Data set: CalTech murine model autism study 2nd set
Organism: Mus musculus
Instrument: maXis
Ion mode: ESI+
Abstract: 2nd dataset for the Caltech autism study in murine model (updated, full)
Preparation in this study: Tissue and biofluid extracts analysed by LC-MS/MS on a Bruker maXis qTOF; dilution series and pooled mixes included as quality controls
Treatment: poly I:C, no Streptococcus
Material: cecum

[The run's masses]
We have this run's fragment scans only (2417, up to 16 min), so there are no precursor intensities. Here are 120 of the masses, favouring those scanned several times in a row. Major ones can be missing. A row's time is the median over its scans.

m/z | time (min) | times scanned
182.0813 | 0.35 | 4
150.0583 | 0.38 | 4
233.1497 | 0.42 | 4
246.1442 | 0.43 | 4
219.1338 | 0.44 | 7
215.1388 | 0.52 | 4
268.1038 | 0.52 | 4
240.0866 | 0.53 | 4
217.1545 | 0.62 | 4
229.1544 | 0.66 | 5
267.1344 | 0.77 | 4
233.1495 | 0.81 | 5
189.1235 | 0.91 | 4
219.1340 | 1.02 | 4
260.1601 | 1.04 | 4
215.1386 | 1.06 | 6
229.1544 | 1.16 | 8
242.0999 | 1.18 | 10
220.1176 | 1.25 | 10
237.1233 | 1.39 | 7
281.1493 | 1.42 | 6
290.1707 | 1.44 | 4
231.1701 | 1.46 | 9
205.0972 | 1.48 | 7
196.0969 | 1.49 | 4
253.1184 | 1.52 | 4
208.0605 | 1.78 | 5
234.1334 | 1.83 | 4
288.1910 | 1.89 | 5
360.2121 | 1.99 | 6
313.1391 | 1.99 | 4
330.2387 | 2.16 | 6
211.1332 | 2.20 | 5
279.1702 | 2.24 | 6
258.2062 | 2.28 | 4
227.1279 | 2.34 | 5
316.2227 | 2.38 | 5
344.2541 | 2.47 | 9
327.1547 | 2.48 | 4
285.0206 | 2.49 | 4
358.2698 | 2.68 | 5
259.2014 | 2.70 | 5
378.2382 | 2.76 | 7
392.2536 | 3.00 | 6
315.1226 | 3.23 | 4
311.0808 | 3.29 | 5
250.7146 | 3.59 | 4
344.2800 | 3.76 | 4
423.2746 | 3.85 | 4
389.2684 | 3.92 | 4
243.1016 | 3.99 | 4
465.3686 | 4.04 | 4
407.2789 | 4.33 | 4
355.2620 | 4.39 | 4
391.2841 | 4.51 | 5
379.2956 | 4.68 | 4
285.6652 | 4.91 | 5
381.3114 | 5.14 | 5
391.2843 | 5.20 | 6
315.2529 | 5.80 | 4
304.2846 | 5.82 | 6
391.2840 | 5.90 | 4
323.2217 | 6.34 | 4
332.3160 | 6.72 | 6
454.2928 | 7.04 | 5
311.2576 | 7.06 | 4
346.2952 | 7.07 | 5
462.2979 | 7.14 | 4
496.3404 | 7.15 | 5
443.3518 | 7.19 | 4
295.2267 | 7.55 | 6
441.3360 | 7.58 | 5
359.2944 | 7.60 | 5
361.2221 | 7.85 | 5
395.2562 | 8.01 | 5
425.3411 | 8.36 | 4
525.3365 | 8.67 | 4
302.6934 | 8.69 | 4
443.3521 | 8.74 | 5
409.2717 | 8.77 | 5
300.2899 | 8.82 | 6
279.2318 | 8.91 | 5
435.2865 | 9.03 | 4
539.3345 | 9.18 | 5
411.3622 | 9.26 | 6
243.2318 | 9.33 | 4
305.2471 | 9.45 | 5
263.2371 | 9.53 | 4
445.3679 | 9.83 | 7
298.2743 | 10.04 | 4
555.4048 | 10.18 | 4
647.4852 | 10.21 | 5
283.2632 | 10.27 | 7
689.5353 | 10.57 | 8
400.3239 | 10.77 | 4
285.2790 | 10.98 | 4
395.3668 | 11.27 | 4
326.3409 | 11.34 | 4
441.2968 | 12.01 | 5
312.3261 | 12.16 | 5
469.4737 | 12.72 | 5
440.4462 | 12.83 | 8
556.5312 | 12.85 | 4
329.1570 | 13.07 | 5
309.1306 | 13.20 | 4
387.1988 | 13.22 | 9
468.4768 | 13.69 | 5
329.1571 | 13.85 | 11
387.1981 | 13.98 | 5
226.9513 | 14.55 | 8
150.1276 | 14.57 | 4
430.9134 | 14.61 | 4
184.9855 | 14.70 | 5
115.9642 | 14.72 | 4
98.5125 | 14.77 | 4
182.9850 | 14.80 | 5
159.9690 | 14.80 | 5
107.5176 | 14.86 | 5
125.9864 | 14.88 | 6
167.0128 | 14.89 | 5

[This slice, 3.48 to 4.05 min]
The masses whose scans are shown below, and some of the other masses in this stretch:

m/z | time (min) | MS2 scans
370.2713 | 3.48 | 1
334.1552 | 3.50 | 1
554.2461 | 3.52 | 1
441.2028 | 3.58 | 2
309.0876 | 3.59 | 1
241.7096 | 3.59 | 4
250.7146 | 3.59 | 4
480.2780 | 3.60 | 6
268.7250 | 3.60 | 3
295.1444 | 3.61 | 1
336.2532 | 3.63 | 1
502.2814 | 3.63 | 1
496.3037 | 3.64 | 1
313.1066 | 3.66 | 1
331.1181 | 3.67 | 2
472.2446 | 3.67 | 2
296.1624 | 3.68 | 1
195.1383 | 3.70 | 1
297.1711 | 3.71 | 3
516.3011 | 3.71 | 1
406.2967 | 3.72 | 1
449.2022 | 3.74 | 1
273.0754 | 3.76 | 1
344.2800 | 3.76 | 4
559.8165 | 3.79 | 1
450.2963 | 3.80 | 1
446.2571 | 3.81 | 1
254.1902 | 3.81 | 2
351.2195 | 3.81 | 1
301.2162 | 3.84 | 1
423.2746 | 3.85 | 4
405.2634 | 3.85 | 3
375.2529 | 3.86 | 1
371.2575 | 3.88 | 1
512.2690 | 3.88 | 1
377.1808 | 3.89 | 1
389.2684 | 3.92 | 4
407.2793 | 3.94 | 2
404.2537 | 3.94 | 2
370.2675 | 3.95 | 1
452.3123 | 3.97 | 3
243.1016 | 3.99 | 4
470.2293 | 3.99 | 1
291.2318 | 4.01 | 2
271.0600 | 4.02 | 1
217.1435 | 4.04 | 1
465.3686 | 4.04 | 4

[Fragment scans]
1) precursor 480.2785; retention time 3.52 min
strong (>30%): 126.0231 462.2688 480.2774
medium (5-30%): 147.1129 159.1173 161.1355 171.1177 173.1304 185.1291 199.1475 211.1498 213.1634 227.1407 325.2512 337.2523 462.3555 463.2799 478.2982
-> Ion formula C26H42NO5S+; adduct and structure open.
Assigned peaks:
480.2774: precursor
462.2688: C26H40NO4S+ (H2O lost)
337.2523: C24H33O+
213.1634: C16H21+
199.1475: C15H19+
171.1177: C13H15+
161.1355: C9H21S+
159.1173: C12H15+

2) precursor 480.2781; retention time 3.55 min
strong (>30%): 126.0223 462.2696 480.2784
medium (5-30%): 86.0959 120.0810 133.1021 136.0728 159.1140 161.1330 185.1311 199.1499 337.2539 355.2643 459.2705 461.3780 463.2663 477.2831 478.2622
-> Ion formula C26H42NO5S+; adduct and structure open.

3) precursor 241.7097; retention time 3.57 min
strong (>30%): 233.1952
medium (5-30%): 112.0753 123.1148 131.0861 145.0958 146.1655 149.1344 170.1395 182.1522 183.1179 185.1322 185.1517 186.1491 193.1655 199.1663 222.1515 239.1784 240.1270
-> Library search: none. No confident formula.

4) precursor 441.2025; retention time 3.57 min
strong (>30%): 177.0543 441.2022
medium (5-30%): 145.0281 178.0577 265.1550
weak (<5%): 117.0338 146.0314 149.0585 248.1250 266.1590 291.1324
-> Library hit: Diferuloyl putrescine; C24H28N2O6; [M+H]+; c1(OC)cc(C=CC(=O)NCCCCNC(=O)C=Cc2ccc(O)c(OC)c2)ccc1O. A positional isomer or stereoisomer could give the same spectrum.
Assigned peaks:
441.2022: precursor
265.1550: C14H21N2O3+ from *NCCCCNC(=O)C=Cc1ccc(O)c(OC)c1
177.0543: C10H9O3+ feruloyl acylium
145.0281: C9H5O2+
117.0338: C8H5O+

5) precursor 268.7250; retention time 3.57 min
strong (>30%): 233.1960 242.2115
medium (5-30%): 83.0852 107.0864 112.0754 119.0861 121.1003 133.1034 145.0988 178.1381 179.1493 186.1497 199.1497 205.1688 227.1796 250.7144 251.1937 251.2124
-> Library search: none. No confident formula. Neutral losses: H2O to 250.7144.

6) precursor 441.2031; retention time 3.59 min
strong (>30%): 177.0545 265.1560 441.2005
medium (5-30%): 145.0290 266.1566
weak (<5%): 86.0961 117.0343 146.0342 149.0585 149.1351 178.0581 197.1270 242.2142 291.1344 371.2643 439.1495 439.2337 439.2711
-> Tentatively Diferuloyl putrescine, COc1cc(C=CC(=O)NCCCCNC(=O)C=Cc2ccc(O)c(OC)c2)ccc1O (C24H28N2O6, [M+H]+). This scan alone may not settle the call.
Assigned peaks:
441.2005: precursor
177.0545: C10H9O3+
145.0290: C9H5O2+
86.0961: C5H12N+
Chance of each structure for C24H28N2O6 [M+H]+:
Diferuloyl putrescine, COc1cc(C=CC(=O)NCCCCNC(=O)C=Cc2ccc(O)c(OC)c2)ccc1O (52%)
COc1cc(C=CC(=O)N(CCCCN)C(=O)C=Cc2ccc(O)c(OC)c2)ccc1O (4%)
none of these (44%)

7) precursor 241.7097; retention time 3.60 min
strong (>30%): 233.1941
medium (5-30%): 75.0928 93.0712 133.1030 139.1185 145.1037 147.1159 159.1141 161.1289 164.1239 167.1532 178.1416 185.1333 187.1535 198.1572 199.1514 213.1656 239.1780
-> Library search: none. No confident formula.

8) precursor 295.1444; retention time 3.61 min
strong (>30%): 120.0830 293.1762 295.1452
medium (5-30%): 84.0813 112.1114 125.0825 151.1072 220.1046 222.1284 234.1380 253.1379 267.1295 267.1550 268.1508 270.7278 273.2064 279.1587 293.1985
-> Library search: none. No confident formula. Small ions: 151.1072 C5H15N2O3+, 125.0825 C5H9N4+, 84.0813 C5H10N+. Often a marker: 84.0813 (lysine or pipecolate immonium); isomers are possible.

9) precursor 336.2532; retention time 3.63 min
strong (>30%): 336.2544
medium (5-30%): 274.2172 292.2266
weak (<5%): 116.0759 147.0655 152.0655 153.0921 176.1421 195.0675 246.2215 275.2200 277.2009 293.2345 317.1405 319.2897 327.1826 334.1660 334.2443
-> Ion formula C20H34NO3+; adduct and structure open.
Assigned peaks:
336.2544: precursor
293.2345: C18H31NO2+•
292.2266: C18H30NO2+ (C2H4O lost)
274.2172: C18H28NO+ (C2H6O2 lost)
246.2215: C17H28N+ (C3H6O3 lost)

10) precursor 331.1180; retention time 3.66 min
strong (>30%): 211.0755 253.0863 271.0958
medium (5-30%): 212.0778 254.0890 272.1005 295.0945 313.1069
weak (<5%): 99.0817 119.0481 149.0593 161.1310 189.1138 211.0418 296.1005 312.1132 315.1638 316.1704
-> Ion formula C18H19O6+; adduct and structure open. Another ion of the same compound would help confirm this.
Assigned peaks:
313.1069: C18H17O5+ (H2O lost)
271.0958: C16H15O4+ (C2H4O2 lost)
253.0863: C16H13O3+ (C2H6O3 lost)
211.0755: C14H11O2+
149.0593: C9H9O2+

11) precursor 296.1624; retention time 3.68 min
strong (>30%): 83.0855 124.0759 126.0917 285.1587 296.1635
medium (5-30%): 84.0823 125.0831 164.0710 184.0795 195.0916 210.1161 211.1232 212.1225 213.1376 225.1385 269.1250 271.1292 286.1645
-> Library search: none. Formula candidates: C12H27NO5P+, score 0.25. Small ions: 126.0917 C7H12NO+, 124.0759 C7H10NO+, 83.0855 C6H11+.

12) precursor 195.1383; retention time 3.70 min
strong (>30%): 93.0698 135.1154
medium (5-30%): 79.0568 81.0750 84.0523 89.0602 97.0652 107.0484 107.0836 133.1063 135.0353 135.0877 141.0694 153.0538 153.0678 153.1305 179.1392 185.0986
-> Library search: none. No confident formula. Small ions: 97.0652 C6H9O+, 93.0698 C7H9+, 89.0602 C4H9O2+.

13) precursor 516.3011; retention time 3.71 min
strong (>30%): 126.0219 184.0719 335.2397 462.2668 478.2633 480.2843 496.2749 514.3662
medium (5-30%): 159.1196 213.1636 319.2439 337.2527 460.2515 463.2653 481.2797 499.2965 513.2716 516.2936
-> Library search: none. No confident formula.

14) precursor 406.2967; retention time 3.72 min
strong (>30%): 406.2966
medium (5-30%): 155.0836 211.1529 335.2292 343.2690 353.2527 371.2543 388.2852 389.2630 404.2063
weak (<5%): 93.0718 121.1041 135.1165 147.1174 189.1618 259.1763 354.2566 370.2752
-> Ion formula C24H40NO4+; adduct and structure open. This scan alone may not settle the call.

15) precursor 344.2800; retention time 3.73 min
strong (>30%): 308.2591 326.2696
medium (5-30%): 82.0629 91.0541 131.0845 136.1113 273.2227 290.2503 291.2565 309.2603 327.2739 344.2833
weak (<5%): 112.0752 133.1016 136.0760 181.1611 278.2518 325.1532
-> Ion formula C19H38NO4+; adduct and structure open.
Assigned peaks:
344.2833: precursor
326.2696: C19H36NO3+ (H2O lost)
308.2591: C19H34NO2+ (2 H2O lost)
136.1113: C9H14N+
136.0760: C8H10NO+
133.1016: C10H13+
112.0752: C6H10NO+
91.0541: C7H7+

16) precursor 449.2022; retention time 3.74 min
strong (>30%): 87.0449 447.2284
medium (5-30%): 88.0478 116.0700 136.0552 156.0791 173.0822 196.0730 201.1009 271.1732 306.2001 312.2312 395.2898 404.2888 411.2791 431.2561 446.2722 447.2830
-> Ion formula probably C20H33O11+.

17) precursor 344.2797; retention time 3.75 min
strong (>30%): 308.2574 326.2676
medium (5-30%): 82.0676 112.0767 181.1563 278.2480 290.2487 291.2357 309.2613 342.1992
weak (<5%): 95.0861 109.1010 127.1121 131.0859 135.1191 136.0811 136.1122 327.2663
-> Ion formula C19H38NO4+; adduct and structure open.
Assigned peaks:
308.2574: C19H34NO2+ (2 H2O lost)
290.2487: C19H32NO+ (3 H2O lost)
278.2480: C18H32NO+
136.1122: C9H14N+
127.1121: C8H15O+
112.0767: C6H10NO+
109.1010: C8H13+
95.0861: C7H11+

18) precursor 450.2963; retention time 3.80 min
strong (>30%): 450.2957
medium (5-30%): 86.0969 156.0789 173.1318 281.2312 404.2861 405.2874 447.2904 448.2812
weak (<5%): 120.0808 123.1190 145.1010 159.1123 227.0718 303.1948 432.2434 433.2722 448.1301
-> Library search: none. No confident formula. Small ions: 145.1010 C11H13+, 120.0808 C8H10N+, 86.0969 C5H12N+. Often a marker: 120.0808 (phenylalanine immonium), 86.0969 (leucine or isoleucine immonium); isomers are possible.

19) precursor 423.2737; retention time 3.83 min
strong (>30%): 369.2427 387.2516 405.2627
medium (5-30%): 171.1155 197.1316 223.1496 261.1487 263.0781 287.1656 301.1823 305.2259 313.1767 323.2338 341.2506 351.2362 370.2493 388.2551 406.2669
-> Likely formula C24H38O6 ([M+H]+, ion C24H39O6+). Class: Steroids and steroid derivatives.
Assigned peaks:
405.2627: C24H37O5+ (H2O lost)
387.2516: C24H35O4+ (2 H2O lost)
370.2493: C24H34O3+•
369.2427: C24H33O3+ (3 H2O lost)
305.2259: C23H29+
261.1487: C16H21O3+
197.1316: C15H17+
Chance of each structure for C24H38O6 [M+H]+:
CC(CCC(=O)O)C1CCC2C3C(O)CC4CC(O)CCC4(C)C3C(=O)C(O)C12C (26%)
CC(CCC(=O)O)C1CCC2C3C(O)CC4CC(O)CCC4(C)C3CC(=O)OC12C (5%)
none of these (69%)

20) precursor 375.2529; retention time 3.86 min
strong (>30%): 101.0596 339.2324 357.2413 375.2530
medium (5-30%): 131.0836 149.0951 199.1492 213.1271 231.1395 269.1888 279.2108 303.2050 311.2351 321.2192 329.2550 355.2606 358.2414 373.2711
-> Ion formula C23H35O4+; adduct and structure open.
Assigned peaks:
375.2530: precursor
357.2413: C23H33O3+ (H2O lost)
339.2324: C23H31O2+ (2 H2O lost)
279.2108: C21H27+
213.1271: C15H17O+
101.0596: C5H9O2+
Chance of each structure for C23H34O4 [M+H]+:
Calcitroate, C=C1C(=CC=C2CCCC3(C)C2CCC3C(C)CC(=O)O)CC(O)CC1O (10%)
CC12CCC(O)CC1CCC1(O)C2CCC2(C)C(C3=CC(=O)OC3)CCC21 (5%)
CC(CC(=O)O)C1CCC2C3C(=O)CC4CC(=O)CCC4(C)C3CCC12C (3%)
none of these (82%)

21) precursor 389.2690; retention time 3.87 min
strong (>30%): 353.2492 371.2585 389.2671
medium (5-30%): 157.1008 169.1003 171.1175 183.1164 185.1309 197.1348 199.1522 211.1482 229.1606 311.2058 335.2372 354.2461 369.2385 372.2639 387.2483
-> Ion formula C24H37O4+; adduct and structure open.
Assigned peaks:
389.2671: precursor
371.2585: C24H35O3+ (H2O lost)
335.2372: C24H31O+ (3 H2O lost)
211.1482: C16H19+
183.1164: C14H15+
171.1175: C13H15+
169.1003: C13H13+
157.1008: C12H13+

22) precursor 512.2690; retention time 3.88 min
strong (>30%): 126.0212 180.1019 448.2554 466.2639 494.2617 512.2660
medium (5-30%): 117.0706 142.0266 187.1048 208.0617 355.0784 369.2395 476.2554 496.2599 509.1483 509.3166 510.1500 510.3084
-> Ion formula probably C26H42NO7S+. This scan alone may not settle the call.

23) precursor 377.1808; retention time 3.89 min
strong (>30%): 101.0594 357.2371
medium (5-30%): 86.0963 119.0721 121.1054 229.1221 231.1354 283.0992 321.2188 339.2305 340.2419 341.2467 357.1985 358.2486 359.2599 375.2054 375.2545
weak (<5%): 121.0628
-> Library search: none. No confident formula. Small ions: 101.0594 C5H9O2+, 86.0963 C5H12N+.

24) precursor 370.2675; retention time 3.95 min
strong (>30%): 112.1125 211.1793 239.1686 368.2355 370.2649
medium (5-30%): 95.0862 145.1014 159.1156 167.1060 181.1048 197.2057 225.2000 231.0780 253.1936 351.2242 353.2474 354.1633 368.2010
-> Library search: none. No confident formula. Small ions: 145.1014 C11H13+, 112.1125 C7H14N+.

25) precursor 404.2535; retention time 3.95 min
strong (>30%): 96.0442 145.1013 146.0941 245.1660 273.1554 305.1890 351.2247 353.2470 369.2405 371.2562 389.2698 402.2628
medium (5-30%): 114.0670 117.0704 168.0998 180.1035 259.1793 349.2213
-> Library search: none. No confident formula. Small ions: 145.1013 C11H13+, 117.0704 C9H9+, 96.0442 C5H6NO+.

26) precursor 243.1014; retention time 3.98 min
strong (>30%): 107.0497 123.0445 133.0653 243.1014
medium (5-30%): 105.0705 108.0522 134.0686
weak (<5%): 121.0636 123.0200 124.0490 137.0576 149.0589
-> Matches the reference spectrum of Equol. Formula C15H14O3, ion [M+H]+, structure c12ccc(O)cc1OCC(c1ccc(O)cc1)C2.
Assigned peaks:
243.1014: precursor
149.0589: C9H9O2+ from *C1COc2cc(O)ccc2C1
133.0653: C9H9O+
123.0445: C7H7O2+
107.0497: C7H7O+ hydroxybenzyl
105.0705: C8H9+

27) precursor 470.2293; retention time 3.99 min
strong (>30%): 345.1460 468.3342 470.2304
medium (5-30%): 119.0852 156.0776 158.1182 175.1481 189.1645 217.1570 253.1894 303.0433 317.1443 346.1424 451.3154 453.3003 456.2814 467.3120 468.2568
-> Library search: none. No confident formula. Small ions: 119.0852 C9H11+.

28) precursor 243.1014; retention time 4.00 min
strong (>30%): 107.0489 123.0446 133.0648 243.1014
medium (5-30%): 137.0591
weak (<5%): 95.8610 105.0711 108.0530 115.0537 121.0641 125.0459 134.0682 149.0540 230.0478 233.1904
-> [M+H]+, C15H14O3, Oc1ccc(C2COc3cc(O)ccc3C2)cc1, Equol [level 2] Isomers are not excluded.
Assigned peaks:
243.1014: precursor
137.0591: C8H9O2+
133.0648: C9H9O+
123.0446: C7H7O2+
121.0641: C8H9O+
107.0489: C7H7O+ hydroxybenzyl

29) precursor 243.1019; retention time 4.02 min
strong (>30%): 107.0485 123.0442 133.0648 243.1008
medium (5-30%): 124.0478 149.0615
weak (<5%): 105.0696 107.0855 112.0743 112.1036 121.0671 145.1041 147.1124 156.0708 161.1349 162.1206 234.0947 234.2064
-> Neutral formula C15H14O3 ([M+H]+); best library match Equol, SMILES Oc1ccc(C2COc3cc(O)ccc3C2)cc1. Regioisomers cannot be ruled out by MS2.
Assigned peaks:
243.1008: precursor
133.0648: C9H9O+
123.0442: C7H7O2+
107.0485: C7H7O+ hydroxybenzyl
105.0696: C8H9+

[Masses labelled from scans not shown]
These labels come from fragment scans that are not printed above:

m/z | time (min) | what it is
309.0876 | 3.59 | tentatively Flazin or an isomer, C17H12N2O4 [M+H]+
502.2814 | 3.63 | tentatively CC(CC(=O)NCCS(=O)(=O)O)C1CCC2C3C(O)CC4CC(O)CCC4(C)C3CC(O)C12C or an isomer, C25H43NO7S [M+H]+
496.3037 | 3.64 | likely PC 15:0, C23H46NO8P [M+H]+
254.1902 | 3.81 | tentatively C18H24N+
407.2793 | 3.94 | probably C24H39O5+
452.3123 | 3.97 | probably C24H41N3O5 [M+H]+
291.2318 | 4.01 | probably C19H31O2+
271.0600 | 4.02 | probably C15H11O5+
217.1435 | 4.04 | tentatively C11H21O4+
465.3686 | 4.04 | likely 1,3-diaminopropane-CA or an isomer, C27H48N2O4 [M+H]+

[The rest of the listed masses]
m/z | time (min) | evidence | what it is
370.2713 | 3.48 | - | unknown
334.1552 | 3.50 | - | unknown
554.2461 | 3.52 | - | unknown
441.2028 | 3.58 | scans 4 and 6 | putatively Diferuloyl putrescine, C24H28N2O6 [M+H]+
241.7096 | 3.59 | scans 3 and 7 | unknown
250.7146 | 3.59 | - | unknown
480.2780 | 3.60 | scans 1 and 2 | C26H42NO5S+
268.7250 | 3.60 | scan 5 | unknown
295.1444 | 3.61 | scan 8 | unknown
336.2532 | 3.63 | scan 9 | C20H34NO3+
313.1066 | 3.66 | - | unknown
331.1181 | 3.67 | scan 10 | probably C18H19O6+
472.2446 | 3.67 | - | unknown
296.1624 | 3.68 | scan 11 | unknown
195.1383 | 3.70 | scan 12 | unknown
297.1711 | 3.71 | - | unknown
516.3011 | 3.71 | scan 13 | unknown
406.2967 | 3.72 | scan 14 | probably C24H40NO4+
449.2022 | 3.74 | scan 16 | tentatively C20H33O11+
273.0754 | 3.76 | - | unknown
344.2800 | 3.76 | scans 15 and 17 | C19H38NO4+
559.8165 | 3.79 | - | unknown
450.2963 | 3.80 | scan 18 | unknown
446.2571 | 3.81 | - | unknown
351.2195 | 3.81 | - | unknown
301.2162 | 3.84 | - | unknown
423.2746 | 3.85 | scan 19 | probably C24H38O6 [M+H]+
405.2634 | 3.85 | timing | probably [M+H-H2O]+ of the molecule that gives 423.2746 (C24H38O6)
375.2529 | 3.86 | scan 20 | C23H35O4+
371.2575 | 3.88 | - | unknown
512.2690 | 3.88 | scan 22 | tentatively C26H42NO7S+
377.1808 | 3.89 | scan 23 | unknown
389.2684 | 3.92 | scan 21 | C24H37O4+
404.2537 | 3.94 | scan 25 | unknown
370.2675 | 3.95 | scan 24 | unknown
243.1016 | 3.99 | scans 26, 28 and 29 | putatively Equol, C15H14O3 [M+H]+
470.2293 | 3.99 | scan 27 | unknown

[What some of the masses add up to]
- At 3.85 min, 2 masses probably come from one molecule, C24H38O6: 423.2746 [M+H]+ and 405.2634 [M+H-H2O]+.